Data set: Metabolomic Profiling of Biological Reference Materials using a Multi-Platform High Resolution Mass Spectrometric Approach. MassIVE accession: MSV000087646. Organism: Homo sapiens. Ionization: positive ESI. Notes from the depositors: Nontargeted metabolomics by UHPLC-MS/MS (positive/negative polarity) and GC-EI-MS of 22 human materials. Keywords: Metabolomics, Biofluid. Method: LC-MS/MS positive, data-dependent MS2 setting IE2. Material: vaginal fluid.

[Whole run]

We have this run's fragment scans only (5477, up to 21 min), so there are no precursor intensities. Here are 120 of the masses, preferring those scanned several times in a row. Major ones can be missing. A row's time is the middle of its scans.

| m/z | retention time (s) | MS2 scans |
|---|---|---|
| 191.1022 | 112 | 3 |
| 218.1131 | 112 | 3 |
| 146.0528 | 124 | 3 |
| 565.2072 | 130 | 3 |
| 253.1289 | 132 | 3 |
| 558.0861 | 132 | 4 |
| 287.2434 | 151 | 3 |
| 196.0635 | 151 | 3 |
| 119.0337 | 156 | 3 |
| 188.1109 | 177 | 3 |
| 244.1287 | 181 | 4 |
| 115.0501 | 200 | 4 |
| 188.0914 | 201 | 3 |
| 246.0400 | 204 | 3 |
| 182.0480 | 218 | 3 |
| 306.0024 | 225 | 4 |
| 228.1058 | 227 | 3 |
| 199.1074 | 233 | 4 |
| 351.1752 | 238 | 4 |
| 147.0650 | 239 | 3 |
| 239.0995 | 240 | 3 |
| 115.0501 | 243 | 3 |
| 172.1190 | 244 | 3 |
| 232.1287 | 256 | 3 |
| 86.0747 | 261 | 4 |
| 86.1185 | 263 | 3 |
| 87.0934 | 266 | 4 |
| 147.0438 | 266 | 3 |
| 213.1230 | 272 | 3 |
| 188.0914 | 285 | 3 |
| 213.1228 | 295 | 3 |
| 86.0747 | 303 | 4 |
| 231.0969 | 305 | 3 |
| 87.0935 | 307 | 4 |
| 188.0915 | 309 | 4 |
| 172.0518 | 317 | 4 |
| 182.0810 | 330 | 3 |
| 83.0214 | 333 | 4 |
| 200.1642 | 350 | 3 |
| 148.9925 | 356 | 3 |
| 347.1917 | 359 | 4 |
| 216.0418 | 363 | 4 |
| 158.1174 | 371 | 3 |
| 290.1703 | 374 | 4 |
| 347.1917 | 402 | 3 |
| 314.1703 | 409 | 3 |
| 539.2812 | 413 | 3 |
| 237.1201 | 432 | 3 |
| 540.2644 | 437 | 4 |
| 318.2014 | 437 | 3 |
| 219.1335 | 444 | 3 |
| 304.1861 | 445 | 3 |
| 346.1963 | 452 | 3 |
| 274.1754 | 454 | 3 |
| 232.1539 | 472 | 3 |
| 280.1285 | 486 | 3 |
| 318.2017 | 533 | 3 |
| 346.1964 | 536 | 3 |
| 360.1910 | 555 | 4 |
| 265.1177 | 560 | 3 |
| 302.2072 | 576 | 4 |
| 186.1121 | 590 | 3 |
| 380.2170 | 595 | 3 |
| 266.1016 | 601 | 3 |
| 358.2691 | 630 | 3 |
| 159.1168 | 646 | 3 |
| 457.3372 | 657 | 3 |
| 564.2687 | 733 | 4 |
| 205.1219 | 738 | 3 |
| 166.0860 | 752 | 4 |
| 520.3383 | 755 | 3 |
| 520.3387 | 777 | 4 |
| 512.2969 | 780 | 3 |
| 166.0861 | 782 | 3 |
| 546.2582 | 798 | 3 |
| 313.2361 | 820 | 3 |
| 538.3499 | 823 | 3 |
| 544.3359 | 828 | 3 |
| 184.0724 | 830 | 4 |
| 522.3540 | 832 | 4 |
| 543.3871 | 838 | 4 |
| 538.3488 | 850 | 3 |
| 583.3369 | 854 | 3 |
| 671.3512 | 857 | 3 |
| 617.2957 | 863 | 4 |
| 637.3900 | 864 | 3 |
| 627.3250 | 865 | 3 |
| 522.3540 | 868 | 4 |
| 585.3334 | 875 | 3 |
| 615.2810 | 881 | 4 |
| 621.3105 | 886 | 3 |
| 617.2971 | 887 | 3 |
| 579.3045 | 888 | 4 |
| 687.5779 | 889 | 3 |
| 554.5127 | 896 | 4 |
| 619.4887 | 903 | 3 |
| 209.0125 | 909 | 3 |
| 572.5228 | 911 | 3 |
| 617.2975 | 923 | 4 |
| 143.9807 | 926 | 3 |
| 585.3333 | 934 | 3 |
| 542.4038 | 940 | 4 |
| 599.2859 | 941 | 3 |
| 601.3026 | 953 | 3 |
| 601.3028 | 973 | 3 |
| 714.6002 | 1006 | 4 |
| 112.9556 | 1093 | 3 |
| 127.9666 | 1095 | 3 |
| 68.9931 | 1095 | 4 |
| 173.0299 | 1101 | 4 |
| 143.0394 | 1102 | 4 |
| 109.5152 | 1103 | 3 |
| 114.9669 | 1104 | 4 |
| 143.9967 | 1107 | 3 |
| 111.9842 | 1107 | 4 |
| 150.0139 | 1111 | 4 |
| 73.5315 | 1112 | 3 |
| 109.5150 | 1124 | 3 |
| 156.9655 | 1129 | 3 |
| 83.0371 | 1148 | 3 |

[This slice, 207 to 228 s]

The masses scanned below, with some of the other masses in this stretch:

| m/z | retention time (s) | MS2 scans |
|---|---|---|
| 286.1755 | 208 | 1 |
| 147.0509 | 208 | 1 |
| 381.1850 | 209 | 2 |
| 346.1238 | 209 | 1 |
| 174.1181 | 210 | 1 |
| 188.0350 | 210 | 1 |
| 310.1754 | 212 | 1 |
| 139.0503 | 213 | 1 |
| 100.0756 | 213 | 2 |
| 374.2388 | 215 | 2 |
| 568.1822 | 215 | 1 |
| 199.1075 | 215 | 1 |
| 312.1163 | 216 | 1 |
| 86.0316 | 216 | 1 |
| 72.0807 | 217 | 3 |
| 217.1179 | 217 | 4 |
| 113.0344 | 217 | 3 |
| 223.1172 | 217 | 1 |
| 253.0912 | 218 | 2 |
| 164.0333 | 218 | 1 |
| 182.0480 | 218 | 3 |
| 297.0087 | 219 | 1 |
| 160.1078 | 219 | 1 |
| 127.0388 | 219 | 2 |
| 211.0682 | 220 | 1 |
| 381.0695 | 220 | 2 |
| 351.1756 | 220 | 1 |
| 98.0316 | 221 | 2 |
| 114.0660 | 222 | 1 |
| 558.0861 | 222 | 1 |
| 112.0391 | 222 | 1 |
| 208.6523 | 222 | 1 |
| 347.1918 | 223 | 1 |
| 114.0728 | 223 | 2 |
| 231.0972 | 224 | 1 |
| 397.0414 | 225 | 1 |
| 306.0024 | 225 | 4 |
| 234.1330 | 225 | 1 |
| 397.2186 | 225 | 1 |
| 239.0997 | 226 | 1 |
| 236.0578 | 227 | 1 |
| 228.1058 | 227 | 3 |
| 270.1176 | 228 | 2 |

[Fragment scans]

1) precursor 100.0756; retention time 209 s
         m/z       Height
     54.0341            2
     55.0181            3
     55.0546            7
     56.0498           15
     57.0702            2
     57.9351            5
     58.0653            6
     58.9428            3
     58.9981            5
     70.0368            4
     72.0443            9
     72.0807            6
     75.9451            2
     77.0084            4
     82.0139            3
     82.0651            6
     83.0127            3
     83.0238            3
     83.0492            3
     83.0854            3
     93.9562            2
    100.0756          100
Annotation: Fragments: 82.0651 C5H8N+, 72.0443 C3H6NO+, 56.0498 C3H6N+, 55.0546 C4H7+. The ion is C5H10NO+.
Candidates for C5H11NO2 [M+H-H2O]+, with the chance of each: 27% 5-aminopentanoate, NCCCCC(=O)O | 73% something else

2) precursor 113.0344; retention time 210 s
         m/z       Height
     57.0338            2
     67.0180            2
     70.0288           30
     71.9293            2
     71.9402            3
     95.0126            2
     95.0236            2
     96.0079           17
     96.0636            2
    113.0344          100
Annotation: The precursor loses H3N (ammonia) to 96.0079, H2O (water) to 95.0236. Uracil, C4H4N2O2, [M+H]+, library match (level 2). SMILES c1(=O)cc[nH]c(=O)[nH]1. Class: Organoheterocyclic compounds > Diazines.

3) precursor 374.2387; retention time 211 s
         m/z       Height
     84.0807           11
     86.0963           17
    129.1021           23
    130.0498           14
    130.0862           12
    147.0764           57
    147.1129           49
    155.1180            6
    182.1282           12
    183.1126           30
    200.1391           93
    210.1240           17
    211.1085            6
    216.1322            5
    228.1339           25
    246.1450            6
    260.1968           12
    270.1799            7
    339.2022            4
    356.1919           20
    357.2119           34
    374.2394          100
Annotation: Peaks explained: 200.1391 C9H18N3O2+, 147.0764 C5H11N2O3+. Likely formula C16H31N5O5 ([M+H]+, ion C16H32N5O5+).
Candidates for C16H31N5O5 [M+H]+, with the chance of each: 6% asparagylleucyllysine, CC(C)CC(NC(=O)C(N)CC(N)=O)C(=O)NC(CCCCN)C(=O)O | 4% asparagylisoleucyllysine, CCC(C)C(NC(=O)C(N)CC(N)=O)C(=O)NC(CCCCN)C(=O)O | 90% something else

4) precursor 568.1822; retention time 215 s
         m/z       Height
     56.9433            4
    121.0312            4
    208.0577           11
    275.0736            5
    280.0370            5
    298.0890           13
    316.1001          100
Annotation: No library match. Tentative formulas, best first: C26H34NO11S+ 0.12.

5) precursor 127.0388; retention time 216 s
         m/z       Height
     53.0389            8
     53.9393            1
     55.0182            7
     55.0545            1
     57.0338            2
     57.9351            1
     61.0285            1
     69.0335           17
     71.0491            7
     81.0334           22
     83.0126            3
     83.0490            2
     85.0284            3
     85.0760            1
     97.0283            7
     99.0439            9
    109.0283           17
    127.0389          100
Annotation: Assigned product ions: 109.0283 C6H5O2+, 81.0334 C5H5O+. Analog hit: Monomethyl glutaric acid | COC(=O)CCCC(=O)O | [M+H-H2O]+ | delta -2.0157 | -H2. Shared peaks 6, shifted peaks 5. That gives C6H7O3+. The link is tentative.

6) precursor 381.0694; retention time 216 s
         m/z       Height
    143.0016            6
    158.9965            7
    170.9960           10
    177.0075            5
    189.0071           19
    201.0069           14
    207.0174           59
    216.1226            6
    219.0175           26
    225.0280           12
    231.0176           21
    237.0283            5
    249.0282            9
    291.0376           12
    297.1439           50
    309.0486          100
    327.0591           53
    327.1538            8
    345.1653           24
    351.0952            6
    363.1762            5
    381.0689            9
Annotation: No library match. No formula scored well. Precursor loses C6H10O5 to 219.0175, C6H12O6 to 201.0069.

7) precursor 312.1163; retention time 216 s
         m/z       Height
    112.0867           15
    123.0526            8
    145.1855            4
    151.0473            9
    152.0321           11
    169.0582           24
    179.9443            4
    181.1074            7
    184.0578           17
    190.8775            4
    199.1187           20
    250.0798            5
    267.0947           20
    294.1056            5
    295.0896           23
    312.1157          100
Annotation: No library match. Tentative formulas, best first: C11H19N3NaO6+ 0.66. The first would be C11H19N3O6 as [M+Na]+. Under C11H19N3NaO6+: peaks explained: 295.0896 C11H16N2NaO6+, 169.0582 C5H10N2NaO3+. Precursor loses NH3 to 295.0896, H2O to 294.1056, CH3NO to 267.0947.

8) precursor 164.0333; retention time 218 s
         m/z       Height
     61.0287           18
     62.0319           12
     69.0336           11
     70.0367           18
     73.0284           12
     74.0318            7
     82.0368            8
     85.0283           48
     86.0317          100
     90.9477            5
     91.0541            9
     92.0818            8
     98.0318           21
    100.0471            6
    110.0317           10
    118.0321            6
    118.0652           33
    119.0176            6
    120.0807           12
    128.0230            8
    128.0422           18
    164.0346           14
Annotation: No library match. No formula scored well. Low-mass fragments fit 85.0283 C4H5O2+, 73.0284 C3H5O2+, 69.0336 C4H5O+, 61.0287 C2H5O2+.

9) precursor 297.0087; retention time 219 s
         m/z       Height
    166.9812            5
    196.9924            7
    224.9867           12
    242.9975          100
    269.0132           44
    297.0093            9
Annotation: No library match. Tentative formulas, best first: C8H9O12+ 0.61. Precursor loses CO to 269.0132.

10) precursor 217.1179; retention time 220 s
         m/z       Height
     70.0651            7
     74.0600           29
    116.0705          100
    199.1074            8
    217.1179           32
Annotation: Assigned ions: 199.1074 C9H15N2O3+, 116.0705 C5H10NO2+, 74.0600 C3H8NO+. C9H16N2O4, seen as [M+H]+. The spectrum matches H-thr-pro-oh, CC(O)C(N)C(=O)N1CCCC1C(=O)O (MSI level 2). Compound class: Organic acids and derivatives > Carboxylic acids and derivatives.

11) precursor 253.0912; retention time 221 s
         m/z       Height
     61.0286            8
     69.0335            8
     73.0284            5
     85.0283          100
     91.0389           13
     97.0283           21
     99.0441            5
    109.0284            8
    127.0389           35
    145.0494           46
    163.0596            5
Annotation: Fragments: 145.0494 C6H9O4+, 127.0389 C6H7O3+, 97.0283 C5H5O2+, 91.0389 C3H7O3+, 85.0283 C4H5O2+, 69.0335 C4H5O+. Likely formula C9H16O8 ([M+H]+, ion C9H17O8+).

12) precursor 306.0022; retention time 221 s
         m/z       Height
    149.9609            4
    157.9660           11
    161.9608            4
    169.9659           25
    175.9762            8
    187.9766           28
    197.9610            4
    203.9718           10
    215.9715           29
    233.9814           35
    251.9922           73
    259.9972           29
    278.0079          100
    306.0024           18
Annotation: Likely iron adduct ion: FeC9H14O8+.

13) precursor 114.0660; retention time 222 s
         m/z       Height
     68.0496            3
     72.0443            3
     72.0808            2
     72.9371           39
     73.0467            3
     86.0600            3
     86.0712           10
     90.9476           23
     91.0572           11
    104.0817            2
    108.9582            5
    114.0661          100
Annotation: The ion is C4H8N3O+. This scan alone may not settle the call.

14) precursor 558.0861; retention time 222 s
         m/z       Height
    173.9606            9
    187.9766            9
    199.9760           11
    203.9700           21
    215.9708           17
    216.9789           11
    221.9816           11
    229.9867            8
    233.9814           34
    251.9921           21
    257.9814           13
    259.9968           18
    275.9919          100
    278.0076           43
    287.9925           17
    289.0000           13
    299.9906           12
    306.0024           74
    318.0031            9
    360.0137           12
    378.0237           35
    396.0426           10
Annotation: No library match. No formula scored well. Precursor loses C6H12O6 to 378.0237, C12H20O10 to 233.9814.

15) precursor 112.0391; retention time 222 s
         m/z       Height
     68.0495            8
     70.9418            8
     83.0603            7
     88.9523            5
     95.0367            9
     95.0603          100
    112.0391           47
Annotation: The ion is C5H6NO2+.

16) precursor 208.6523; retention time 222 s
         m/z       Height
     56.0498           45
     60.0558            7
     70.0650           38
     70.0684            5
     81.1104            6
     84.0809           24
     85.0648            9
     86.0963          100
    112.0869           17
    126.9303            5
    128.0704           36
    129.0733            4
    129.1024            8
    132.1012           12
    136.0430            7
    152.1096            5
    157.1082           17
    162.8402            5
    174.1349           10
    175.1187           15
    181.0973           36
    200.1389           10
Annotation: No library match. No formula scored well.

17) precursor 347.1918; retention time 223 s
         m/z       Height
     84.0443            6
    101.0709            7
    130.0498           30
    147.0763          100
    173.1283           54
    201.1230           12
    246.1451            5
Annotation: Peaks explained: 201.1230 C9H17N2O3+, 173.1283 C8H17N2O2+, 147.0763 C5H11N2O3+, 130.0498 C5H8NO3+, 101.0709 C4H9N2O+, 84.0443 C4H6NO+. [M+H]+ of C14H26N4O6; a weak lead is Thr-Val-Gln, CC(C)C(NC(=O)C(N)C(C)O)C(=O)NC(CCC(N)=O)C(=O)O or something close to it.
Candidates for C14H26N4O6 [M+H]+, with the chance of each: 13% Thr-Val-Gln, CC(C)C(NC(=O)C(N)C(C)O)C(=O)NC(CCC(N)=O)C(=O)O | 87% something else

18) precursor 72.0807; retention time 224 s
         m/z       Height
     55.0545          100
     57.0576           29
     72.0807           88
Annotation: The ion is C4H10N+.

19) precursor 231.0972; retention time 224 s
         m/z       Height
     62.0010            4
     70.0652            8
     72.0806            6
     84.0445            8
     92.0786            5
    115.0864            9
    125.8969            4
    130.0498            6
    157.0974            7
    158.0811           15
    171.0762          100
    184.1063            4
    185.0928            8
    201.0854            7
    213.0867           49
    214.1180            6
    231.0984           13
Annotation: Fragments: 213.0867 C9H13N2O4+, 171.0762 C7H11N2O3+, 158.0811 C7H12NO3+. The ion is C9H15N2O5+.

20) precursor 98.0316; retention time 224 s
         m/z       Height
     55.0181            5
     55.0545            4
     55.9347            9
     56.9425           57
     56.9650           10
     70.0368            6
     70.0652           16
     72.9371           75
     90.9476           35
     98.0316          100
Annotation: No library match. No formula scored well.

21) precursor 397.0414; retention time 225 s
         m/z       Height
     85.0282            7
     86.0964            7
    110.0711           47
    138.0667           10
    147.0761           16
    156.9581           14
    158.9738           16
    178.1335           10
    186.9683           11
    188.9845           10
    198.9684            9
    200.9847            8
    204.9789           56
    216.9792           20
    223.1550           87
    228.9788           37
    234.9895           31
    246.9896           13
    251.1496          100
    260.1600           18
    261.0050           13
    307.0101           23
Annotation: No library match. No formula scored well. Precursor loses C6H10O5 to 234.9895, C6H12O6 to 216.9792. Low-mass fragments fit 147.0761 C5H11N2O3+, 110.0711 C5H8N3+, 86.0964 C5H12N+, 85.0282 C4H5O2+. Possible markers: 110.0711 (histidine immonium).

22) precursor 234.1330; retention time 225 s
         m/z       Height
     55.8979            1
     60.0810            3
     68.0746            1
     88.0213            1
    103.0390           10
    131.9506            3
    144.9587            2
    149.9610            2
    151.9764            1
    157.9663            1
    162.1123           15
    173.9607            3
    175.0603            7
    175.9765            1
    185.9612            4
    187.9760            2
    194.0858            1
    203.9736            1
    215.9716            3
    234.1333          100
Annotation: Assigned product ions: 175.0603 C7H11O5+, 162.1123 C7H16NO3+, 103.0390 C4H7O3+. Ion formula probably C10H20NO5+.

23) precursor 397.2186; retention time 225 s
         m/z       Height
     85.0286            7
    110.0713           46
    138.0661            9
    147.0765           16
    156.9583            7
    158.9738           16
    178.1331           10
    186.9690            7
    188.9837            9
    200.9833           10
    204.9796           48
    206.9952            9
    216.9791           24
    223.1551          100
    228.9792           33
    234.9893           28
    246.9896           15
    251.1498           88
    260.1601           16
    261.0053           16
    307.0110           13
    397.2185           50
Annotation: Fragments: 251.1498 C12H19N4O2+, 223.1551 C11H19N4O+, 147.0765 C5H11N2O3+, 110.0713 C5H8N3+. Likely formula C17H28N6O5 ([M+H]+, ion C17H29N6O5+).
Candidates for C17H28N6O5 [M+H]+, with the chance of each: 7% CCC(C)C(NC(=O)C(N)Cc1cnc[nH]1)C(=O)NC(CCC(N)=O)C(=O)O | 7% CC(C)CC(NC(=O)C(N)Cc1cnc[nH]1)C(=O)NC(CCC(N)=O)C(=O)O | 4% CCC(C)C(N)C(=O)NC(Cc1cnc[nH]1)C(=O)NC(CCC(N)=O)C(=O)O | 82% something else

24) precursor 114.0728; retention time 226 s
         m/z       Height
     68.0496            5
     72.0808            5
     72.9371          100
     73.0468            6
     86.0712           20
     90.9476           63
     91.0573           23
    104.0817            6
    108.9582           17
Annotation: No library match. No formula scored well.

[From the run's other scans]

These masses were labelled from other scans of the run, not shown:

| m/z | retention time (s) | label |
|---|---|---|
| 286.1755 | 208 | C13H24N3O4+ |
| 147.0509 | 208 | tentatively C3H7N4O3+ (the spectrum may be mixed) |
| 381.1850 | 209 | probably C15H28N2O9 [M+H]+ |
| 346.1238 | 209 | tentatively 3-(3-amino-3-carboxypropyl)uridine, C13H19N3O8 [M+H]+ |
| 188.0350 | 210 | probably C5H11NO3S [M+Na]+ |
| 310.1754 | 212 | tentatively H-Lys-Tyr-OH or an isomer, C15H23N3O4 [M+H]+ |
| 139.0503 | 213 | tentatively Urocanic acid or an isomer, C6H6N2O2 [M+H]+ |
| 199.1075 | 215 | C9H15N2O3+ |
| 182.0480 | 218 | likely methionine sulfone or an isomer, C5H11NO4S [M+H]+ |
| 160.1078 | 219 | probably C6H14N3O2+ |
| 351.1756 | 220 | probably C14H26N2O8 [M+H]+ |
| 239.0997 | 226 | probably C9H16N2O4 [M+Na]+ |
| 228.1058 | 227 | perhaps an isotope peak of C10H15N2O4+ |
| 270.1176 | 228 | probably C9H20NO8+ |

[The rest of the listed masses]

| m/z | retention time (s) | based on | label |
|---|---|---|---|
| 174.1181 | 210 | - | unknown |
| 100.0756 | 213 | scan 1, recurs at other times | C5H10NO+ (perhaps background, or a peak's tail) |
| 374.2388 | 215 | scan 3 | probably C16H31N5O5 [M+H]+ |
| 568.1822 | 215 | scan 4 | unknown |
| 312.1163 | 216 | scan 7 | unknown |
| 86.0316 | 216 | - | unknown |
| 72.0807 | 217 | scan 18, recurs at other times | C4H10N+ (perhaps background, or a peak's tail) |
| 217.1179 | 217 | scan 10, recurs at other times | putatively H-thr-pro-oh, C9H16N2O4 [M+H]+ (perhaps background, or a peak's tail) |
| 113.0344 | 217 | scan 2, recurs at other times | putatively Uracil, C4H4N2O2 [M+H]+ (perhaps background, or a peak's tail) |
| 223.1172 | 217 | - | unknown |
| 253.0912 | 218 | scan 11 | probably C9H16O8 [M+H]+ |
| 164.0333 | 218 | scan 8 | unknown |
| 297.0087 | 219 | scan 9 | unknown |
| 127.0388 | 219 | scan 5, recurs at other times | C6H7O3+ (perhaps background, or a peak's tail) |
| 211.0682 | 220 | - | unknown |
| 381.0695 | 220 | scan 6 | unknown |
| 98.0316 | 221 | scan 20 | unknown |
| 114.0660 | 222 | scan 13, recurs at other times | probably C4H8N3O+ (perhaps background, or a peak's tail) |
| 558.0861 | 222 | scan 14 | unknown |
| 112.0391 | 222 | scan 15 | probably C5H6NO2+ |
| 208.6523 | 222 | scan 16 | unknown |
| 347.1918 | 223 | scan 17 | tentatively Thr-Val-Gln or an isomer, C14H26N4O6 [M+H]+ |
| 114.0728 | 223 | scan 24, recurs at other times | unknown (perhaps background, or a peak's tail) |
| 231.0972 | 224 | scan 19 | C9H15N2O5+ |
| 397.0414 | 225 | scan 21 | unknown |
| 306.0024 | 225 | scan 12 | probably an iron adduct ion |
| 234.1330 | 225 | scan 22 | tentatively C10H20NO5+ |
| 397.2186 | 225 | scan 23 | probably C17H28N6O5 [M+H]+ |
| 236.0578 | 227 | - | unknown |